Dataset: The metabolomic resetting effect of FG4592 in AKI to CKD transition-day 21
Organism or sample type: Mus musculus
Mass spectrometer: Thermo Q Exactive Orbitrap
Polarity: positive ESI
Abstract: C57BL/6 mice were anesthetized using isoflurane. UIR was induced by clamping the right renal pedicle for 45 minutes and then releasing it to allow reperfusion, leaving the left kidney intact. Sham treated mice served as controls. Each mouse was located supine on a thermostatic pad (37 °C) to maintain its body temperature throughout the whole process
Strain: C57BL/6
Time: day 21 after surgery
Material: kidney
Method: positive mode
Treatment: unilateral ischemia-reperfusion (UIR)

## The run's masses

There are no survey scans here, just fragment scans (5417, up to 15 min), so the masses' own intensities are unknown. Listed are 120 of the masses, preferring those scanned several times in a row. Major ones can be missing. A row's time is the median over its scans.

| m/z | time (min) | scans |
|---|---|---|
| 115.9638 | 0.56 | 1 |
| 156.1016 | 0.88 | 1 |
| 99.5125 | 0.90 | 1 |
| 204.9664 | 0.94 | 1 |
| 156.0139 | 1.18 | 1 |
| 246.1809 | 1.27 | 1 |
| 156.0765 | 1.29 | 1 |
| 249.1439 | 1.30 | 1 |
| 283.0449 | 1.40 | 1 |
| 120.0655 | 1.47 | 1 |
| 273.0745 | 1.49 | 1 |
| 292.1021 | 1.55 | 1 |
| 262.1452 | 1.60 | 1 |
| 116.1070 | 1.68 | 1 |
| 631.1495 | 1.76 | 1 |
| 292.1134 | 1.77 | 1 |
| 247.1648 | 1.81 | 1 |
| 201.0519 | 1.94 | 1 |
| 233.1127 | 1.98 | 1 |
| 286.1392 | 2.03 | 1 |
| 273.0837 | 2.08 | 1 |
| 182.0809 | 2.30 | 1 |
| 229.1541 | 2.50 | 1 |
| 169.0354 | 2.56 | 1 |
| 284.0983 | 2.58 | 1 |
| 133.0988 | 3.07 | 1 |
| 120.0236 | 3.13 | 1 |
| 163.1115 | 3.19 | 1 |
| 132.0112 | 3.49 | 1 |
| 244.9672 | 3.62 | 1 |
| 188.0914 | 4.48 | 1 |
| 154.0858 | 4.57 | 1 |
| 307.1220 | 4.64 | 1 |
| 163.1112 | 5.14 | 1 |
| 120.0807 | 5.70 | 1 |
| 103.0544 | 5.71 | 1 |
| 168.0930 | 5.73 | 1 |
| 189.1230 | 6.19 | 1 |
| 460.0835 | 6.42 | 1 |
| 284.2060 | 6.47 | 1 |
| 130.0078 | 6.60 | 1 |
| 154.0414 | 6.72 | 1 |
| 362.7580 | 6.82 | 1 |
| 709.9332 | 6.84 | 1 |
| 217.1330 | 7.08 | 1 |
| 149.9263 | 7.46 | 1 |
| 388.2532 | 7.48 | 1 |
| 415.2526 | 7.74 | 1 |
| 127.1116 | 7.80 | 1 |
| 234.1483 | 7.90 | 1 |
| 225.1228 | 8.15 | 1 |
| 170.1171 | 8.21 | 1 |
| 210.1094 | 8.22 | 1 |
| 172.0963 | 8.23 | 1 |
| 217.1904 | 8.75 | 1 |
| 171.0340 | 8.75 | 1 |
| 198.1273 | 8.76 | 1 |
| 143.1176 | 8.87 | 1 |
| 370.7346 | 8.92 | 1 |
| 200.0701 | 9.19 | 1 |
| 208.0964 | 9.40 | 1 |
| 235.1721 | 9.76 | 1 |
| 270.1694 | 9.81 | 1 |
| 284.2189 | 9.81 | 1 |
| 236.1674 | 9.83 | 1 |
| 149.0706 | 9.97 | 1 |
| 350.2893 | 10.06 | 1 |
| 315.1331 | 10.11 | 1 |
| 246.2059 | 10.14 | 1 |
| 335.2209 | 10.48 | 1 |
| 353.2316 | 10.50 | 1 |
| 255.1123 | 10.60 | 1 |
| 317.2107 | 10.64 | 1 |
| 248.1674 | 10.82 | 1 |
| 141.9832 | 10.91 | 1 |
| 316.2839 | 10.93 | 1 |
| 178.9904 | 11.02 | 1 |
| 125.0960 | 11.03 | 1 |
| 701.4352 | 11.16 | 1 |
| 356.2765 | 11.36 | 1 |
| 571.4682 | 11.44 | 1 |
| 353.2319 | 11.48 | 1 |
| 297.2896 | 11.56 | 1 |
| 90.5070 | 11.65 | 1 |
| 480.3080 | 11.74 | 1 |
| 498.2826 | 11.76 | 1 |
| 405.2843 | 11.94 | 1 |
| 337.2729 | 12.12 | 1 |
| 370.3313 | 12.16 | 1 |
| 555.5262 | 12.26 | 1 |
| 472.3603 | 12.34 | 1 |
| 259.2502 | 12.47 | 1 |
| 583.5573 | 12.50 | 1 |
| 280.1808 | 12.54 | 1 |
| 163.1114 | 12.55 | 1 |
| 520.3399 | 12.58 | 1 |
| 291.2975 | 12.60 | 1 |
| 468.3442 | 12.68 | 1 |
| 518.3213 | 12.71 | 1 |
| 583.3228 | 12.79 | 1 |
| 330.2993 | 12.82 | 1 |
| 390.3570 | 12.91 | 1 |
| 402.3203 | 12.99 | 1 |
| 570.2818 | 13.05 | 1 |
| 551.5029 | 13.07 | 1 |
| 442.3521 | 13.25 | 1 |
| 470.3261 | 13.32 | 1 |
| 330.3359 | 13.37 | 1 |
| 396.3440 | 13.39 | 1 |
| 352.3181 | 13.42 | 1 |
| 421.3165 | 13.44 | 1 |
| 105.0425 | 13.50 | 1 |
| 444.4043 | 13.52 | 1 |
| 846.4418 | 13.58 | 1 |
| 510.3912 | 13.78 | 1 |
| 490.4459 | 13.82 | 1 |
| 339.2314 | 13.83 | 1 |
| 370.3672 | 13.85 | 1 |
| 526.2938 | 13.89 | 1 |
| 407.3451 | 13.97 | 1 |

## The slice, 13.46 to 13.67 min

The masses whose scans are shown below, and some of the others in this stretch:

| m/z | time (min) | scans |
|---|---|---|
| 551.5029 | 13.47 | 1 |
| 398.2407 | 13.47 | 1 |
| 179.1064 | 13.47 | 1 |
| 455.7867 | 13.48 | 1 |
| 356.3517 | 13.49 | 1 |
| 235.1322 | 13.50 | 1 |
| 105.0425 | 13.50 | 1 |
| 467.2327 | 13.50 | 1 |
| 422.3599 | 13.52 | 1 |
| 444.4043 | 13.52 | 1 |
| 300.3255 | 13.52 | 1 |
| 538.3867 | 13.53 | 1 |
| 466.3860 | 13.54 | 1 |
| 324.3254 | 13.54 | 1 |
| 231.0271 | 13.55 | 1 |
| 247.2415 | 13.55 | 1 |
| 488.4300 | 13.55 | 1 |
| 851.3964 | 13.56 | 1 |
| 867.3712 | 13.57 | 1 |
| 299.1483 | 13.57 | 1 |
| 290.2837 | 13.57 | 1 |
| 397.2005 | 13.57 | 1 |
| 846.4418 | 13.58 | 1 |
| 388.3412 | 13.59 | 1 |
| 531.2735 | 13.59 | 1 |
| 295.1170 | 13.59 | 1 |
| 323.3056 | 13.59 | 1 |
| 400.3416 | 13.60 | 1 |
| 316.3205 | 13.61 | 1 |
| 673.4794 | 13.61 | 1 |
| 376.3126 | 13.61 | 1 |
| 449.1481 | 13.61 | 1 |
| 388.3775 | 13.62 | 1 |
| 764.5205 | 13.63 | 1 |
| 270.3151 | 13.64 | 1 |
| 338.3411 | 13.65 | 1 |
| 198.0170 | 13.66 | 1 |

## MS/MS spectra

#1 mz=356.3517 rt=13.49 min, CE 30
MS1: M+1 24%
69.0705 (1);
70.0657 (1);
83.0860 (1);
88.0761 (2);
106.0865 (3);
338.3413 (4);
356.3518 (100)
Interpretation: Tentatively n-oleyldiethanolamine, CCCCCCCCC=CCCCCCCCCN(CCO)CCO or a related isomer (C22H45NO2, [M+H]+). Estimated probability 0.70.
Peak formulas, by exact mass:
m/z 356.3518 C22H46NO2+ (precursor)
m/z 338.3413 C22H44NO+ loss of H2O
m/z 106.0865 C4H12NO2+
m/z 88.0761 C4H10NO+
m/z 83.0860 C6H11+
m/z 70.0657 C4H8N+
m/z 69.0705 C5H9+

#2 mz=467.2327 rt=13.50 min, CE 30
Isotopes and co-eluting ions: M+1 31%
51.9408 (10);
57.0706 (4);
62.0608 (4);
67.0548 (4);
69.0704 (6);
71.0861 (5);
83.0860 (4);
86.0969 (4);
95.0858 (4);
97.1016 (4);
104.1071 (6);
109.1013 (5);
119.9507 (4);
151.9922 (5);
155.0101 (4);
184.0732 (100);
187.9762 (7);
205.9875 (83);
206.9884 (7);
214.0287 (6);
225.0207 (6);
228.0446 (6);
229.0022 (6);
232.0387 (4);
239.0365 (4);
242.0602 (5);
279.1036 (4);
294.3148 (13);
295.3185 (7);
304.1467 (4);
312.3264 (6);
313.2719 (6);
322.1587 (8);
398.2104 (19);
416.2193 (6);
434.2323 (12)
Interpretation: Low-mass fragments fit 104.1071 C5H14NO+, 69.0704 C5H9+.

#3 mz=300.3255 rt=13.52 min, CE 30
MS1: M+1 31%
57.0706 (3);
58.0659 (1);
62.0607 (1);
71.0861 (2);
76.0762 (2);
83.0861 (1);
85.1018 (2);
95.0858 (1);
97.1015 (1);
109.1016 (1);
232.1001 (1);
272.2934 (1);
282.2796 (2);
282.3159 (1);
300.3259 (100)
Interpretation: Tentative composition C19H42NO+. Estimated probability 0.84.
Peak formulas, by exact mass:
m/z 300.3259 C19H42NO+ (precursor)
m/z 282.3159 C19H40N+ loss of H2O
m/z 109.1016 C8H13+
m/z 97.1015 C7H13+
m/z 95.0858 C7H11+
m/z 85.1018 C6H13+
m/z 83.0861 C6H11+
m/z 76.0762 C3H10NO+
m/z 71.0861 C5H11+
m/z 62.0607 C2H8NO+
m/z 58.0659 C3H8N+
m/z 57.0706 C4H9+

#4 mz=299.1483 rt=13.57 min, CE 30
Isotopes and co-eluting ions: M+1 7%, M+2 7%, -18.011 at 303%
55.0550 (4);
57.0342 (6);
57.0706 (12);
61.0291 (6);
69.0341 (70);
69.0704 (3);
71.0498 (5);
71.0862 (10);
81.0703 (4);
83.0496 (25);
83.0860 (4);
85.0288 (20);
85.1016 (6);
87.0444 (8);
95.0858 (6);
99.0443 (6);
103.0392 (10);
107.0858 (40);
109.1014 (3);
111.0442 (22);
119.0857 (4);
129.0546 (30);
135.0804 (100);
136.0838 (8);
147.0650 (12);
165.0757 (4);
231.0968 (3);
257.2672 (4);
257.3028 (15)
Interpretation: Ion C15H23O6+, likely [M+H]+ of C15H22O6; structure open. Estimated probability 0.96.
Peak formulas, by exact mass:
m/z 147.0650 C6H11O4+
m/z 135.0804 C9H11O+
m/z 129.0546 C6H9O3+
m/z 111.0442 C6H7O2+
m/z 107.0858 C8H11+
m/z 103.0392 C4H7O3+
m/z 99.0443 C5H7O2+
m/z 95.0858 C7H11+
m/z 87.0444 C4H7O2+
m/z 85.1016 C6H13+
m/z 85.0288 C4H5O2+
m/z 83.0496 C5H7O+
m/z 71.0862 C5H11+
m/z 71.0498 C4H7O+
m/z 69.0341 C4H5O+
m/z 61.0291 C2H5O2+
m/z 57.0706 C4H9+
m/z 57.0342 C3H5O+
Candidates for C15H22O6 [M+H]+, with the chance of each:
Cc1ccc(C2OCC(O)C(C(O)C(O)CO)O2)cc1C (14%)
Cc1ccc(C2OC(CO)C(O)C(C(O)CO)O2)cc1C (11%)
Cc1ccc(C2OCC(O)C(C(O)C(O)CO)O2)c(C)c1 (5%)
other (70%)

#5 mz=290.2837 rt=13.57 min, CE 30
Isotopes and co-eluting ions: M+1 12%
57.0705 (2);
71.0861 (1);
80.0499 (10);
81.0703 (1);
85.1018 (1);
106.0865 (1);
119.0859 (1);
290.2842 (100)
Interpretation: Ion formula C20H36N+; adduct and structure open. Estimated probability 1.00.
Peak formulas, by exact mass:
m/z 290.2842 C20H36N+ (precursor)
m/z 119.0859 C9H11+
m/z 85.1018 C6H13+
m/z 81.0703 C6H9+
m/z 80.0499 C5H6N+
m/z 71.0861 C5H11+
m/z 57.0705 C4H9+

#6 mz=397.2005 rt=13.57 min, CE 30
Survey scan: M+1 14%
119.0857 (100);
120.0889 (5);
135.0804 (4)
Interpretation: Ion formula C24H29O5+; adduct and structure open. Estimated probability 0.96.
Peak formulas, by exact mass:
m/z 119.0857 C9H11+

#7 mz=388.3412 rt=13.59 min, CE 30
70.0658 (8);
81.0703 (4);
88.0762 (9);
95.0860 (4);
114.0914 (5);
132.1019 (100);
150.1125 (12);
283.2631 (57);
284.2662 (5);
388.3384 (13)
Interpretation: Tentatively 2-[bis(2-hydroxyethyl)amino]ethyl hexadecanoate, CCCCCCCCCCCCCCCC(=O)OCCN(CCO)CCO or a related isomer (C22H45NO4, [M+H]+). Estimated probability 0.70.
Peak formulas, by exact mass:
m/z 388.3384 C22H46NO4+ (precursor)
m/z 283.2631 C18H35O2+
m/z 150.1125 C6H16NO3+
m/z 132.1019 C6H14NO2+
m/z 114.0914 C6H12NO+
m/z 95.0860 C7H11+
m/z 88.0762 C4H10NO+
m/z 81.0703 C6H9+
m/z 70.0658 C4H8N+

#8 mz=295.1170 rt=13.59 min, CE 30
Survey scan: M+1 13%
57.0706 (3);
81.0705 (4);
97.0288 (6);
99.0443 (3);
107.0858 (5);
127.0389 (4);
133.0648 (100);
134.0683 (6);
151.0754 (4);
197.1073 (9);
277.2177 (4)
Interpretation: Ion formula C15H19O6+; adduct and structure open. Estimated probability 1.00.
Peak formulas, by exact mass:
m/z 151.0754 C9H11O2+
m/z 133.0648 C9H9O+
m/z 107.0858 C8H11+
m/z 97.0288 C5H5O2+

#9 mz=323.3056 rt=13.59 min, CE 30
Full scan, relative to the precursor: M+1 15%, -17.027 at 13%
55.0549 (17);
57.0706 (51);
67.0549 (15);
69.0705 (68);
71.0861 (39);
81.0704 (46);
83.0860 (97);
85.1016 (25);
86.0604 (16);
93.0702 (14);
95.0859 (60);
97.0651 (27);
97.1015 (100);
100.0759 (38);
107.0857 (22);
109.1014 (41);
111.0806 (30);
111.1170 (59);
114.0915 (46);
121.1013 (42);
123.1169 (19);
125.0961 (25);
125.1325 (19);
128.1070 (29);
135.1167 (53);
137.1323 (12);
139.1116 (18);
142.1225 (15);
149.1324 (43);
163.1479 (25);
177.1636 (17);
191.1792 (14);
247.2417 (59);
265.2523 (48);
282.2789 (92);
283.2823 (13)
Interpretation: Ranked ion formulas (unconfirmed): C20H39N2O+ 0.59. Assuming C20H39N2O+: assigned ions: 282.2789 C18H36NO+, 265.2523 C18H33O+, 247.2417 C18H31+, 191.1792 C14H23+, 177.1636 C13H21+, 163.1479 C12H19+, 149.1324 C11H17+, 142.1225 C8H16NO+, 139.1116 C9H15O+, 137.1323 C10H17+, 135.1167 C10H15+, 128.1070 C7H14NO+, 125.1325 C9H17+, 125.0961 C8H13O+, 123.1169 C9H15+, 121.1013 C9H13+, 114.0915 C6H12NO+, 111.1170 C8H15+, 111.0806 C7H11O+, 109.1014 C8H13+, 107.0857 C8H11+, 100.0759 C5H10NO+, 97.1015 C7H13+, 97.0651 C6H9O+, 95.0859 C7H11+, 93.0702 C7H9+, 86.0604 C4H8NO+, 85.1016 C6H13+, 83.0860 C6H11+, 81.0704 C6H9+, 71.0861 C5H11+, 69.0705 C5H9+, 67.0549 C5H7+, 57.0706 C4H9+, 55.0549 C4H7+.

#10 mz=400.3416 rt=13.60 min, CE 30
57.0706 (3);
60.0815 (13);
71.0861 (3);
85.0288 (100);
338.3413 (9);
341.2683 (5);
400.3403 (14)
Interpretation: Ion formula C23H46NO4+; adduct and structure open. Estimated probability 1.00. Likely class: Fatty Acyls.
Peak formulas, by exact mass:
m/z 400.3403 C23H46NO4+ (precursor)
m/z 341.2683 C20H37O4+ loss of C3H9N
m/z 338.3413 C22H44NO+ loss of CH2O3
m/z 85.0288 C4H5O2+
m/z 60.0815 C3H10N+

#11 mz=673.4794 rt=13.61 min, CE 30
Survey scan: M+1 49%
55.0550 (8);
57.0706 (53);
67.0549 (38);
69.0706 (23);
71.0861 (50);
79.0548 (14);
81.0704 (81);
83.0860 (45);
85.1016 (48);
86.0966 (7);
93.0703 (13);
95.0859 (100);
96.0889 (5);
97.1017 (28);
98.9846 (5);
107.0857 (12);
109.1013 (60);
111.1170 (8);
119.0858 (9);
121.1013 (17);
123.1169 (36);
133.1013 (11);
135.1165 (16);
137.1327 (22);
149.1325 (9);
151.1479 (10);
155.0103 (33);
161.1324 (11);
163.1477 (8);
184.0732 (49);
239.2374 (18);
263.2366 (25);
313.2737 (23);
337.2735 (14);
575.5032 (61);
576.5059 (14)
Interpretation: Mass differences fit H3PO4 to 575.5032. Ranked ion formulas (unconfirmed): C37H70O8P+ 0.90. The first would be C37H69O8P as [M+H]+. Assuming C37H70O8P+: assigned product ions: 575.5032 C37H67O4+, 337.2735 C21H37O3+, 313.2737 C19H37O3+, 263.2366 C18H31O+, 239.2374 C16H31O+, 163.1477 C12H19+, 161.1324 C12H17+, 155.0103 C3H8O5P+, 151.1479 C11H19+, 149.1325 C11H17+, 137.1327 C10H17+, 135.1165 C10H15+, 133.1013 C10H13+, 123.1169 C9H15+, 121.1013 C9H13+, 119.0858 C9H11+, 111.1170 C8H15+, 109.1013 C8H13+, 107.0857 C8H11+, 98.9846 H4O4P+, 97.1017 C7H13+, 95.0859 C7H11+, 93.0703 C7H9+, 85.1016 C6H13+, 83.0860 C6H11+, 81.0704 C6H9+, 79.0548 C6H7+, 71.0861 C5H11+, 69.0706 C5H9+, 67.0549 C5H7+, 57.0706 C4H9+, 55.0550 C4H7+.

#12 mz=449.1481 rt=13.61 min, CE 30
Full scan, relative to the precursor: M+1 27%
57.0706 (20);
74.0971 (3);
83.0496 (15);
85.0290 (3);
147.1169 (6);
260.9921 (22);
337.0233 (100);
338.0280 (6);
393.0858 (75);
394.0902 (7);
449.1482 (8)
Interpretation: [M+H]+ of C19H30O8P2; best candidate, uncertain: CC(C)(C)c1ccc(OP2(=O)OCC3(COP(=O)(O)OC3)CO2)c(C(C)(C)C)c1. Estimated probability 0.53.
Peak formulas, by exact mass:
m/z 449.1482 C19H31O8P2+ (precursor)
m/z 393.0858 C15H23O8P2+ loss of C4H8
m/z 337.0233 C11H15O8P2+
m/z 260.9921 C5H11O8P2+
m/z 147.1169 C11H15+
m/z 83.0496 C5H7O+
m/z 57.0706 C4H9+
Candidates for C19H30O8P2 [M+H]+, with the chance of each:
CC(C)(C)c1ccc(OP2(=O)OCC3(COP(=O)(O)OC3)CO2)c(C(C)(C)C)c1 (53%)
other (47%)

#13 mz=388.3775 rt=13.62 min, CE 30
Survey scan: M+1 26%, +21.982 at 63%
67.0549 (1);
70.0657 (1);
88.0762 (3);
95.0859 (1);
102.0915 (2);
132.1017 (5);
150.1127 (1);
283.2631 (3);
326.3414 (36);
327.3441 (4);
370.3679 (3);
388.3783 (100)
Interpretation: Ion C23H50NO3+, likely [M+H]+ of C23H49NO3; structure open. Estimated probability 0.86.
Peak formulas, by exact mass:
m/z 388.3783 C23H50NO3+ (precursor)
m/z 370.3679 C23H48NO2+ loss of H2O
m/z 326.3414 C21H44NO+ loss of C2H6O2
m/z 132.1017 C6H14NO2+
m/z 102.0915 C5H12NO+
m/z 88.0762 C4H10NO+
Candidates for C23H49NO3 [M+H]+, with the chance of each:
CCCCCCCCCCCCCCCCCN(CCO)CCOCCO (in silico) (20%)
other (80%)

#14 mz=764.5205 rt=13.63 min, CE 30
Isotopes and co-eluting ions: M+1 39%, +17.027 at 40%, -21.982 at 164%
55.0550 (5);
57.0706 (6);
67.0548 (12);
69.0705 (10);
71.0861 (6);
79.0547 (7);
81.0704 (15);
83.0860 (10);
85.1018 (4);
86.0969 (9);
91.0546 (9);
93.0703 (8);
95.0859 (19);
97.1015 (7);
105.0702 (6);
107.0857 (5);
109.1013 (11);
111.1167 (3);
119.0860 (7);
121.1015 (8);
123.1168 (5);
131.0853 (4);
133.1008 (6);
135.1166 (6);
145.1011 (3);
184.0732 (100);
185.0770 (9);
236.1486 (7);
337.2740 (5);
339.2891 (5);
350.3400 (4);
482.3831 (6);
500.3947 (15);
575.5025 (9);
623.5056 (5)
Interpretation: Ion formula C43H75NO8P+; adduct and structure open. Estimated probability 1.00.
Peak formulas, by exact mass:
m/z 623.5056 C41H67O4+
m/z 575.5025 C37H67O4+
m/z 482.3831 C28H52NO5+
m/z 339.2891 C21H39O3+
m/z 337.2740 C21H37O3+
m/z 184.0732 C5H15NO4P+
m/z 135.1166 C10H15+
m/z 133.1008 C10H13+
m/z 123.1168 C9H15+
m/z 121.1015 C9H13+
m/z 119.0860 C9H11+
m/z 109.1013 C8H13+
m/z 107.0857 C8H11+
m/z 105.0702 C8H9+
m/z 97.1015 C7H13+
m/z 95.0859 C7H11+
m/z 93.0703 C7H9+
m/z 91.0546 C7H7+
m/z 86.0969 C5H12N+
m/z 85.1018 C6H13+
m/z 83.0860 C6H11+
m/z 81.0704 C6H9+
m/z 79.0547 C6H7+
m/z 71.0861 C5H11+
m/z 69.0705 C5H9+
m/z 67.0548 C5H7+
m/z 57.0706 C4H9+
m/z 55.0550 C4H7+

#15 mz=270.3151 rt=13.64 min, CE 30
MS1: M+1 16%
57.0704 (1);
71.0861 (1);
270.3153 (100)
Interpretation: Ion formula C18H40N+; adduct and structure open. Estimated probability 1.00.
Peak formulas, by exact mass:
m/z 270.3153 C18H40N+ (precursor)
m/z 71.0861 C5H11+
m/z 57.0704 C4H9+

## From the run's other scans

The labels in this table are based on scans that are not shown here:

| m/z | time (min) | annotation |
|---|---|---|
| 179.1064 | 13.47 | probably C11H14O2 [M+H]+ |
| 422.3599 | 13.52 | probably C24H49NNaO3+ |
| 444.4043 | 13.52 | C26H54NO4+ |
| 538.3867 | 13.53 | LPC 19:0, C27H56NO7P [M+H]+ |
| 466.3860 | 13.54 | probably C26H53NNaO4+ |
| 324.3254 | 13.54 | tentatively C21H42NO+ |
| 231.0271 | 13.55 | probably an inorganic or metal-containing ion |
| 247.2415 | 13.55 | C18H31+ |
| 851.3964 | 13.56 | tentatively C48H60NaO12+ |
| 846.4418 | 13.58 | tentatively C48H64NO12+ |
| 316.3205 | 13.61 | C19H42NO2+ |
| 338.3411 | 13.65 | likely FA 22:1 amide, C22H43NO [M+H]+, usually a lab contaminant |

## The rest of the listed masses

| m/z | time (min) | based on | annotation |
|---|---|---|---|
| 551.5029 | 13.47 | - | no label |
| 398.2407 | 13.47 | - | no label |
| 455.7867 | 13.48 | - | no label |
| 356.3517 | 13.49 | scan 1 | tentatively n-oleyldiethanolamine or an isomer, C22H45NO2 [M+H]+, usually a lab contaminant |
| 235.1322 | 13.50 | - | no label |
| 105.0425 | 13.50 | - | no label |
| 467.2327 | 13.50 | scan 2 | no label |
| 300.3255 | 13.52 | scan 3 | tentatively C19H42NO+ |
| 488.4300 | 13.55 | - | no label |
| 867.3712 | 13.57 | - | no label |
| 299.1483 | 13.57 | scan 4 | probably C15H22O6 [M+H]+ |
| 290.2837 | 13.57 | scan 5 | C20H36N+ |
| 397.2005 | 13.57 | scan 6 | C24H29O5+ |
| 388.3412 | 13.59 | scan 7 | tentatively 2-[bis(2-hydroxyethyl)amino]ethyl hexadecanoate or an isomer, C22H45NO4 [M+H]+, usually a lab contaminant |
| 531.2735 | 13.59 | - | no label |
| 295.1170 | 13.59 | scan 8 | C15H19O6+ |
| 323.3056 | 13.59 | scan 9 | no label |
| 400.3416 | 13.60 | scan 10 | C23H46NO4+ |
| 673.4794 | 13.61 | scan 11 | no label |
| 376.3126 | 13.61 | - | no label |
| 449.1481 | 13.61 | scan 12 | tentatively CC(C)(C)c1ccc(OP2(=O)OCC3(COP(=O)(O)OC3)CO2)c(C(C)(C)C)c1, C19H30O8P2 [M+H]+, usually a lab contaminant |
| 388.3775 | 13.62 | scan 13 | probably C23H49NO3 [M+H]+ |
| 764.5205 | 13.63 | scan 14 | C43H75NO8P+ |
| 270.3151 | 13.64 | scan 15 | C18H40N+ |
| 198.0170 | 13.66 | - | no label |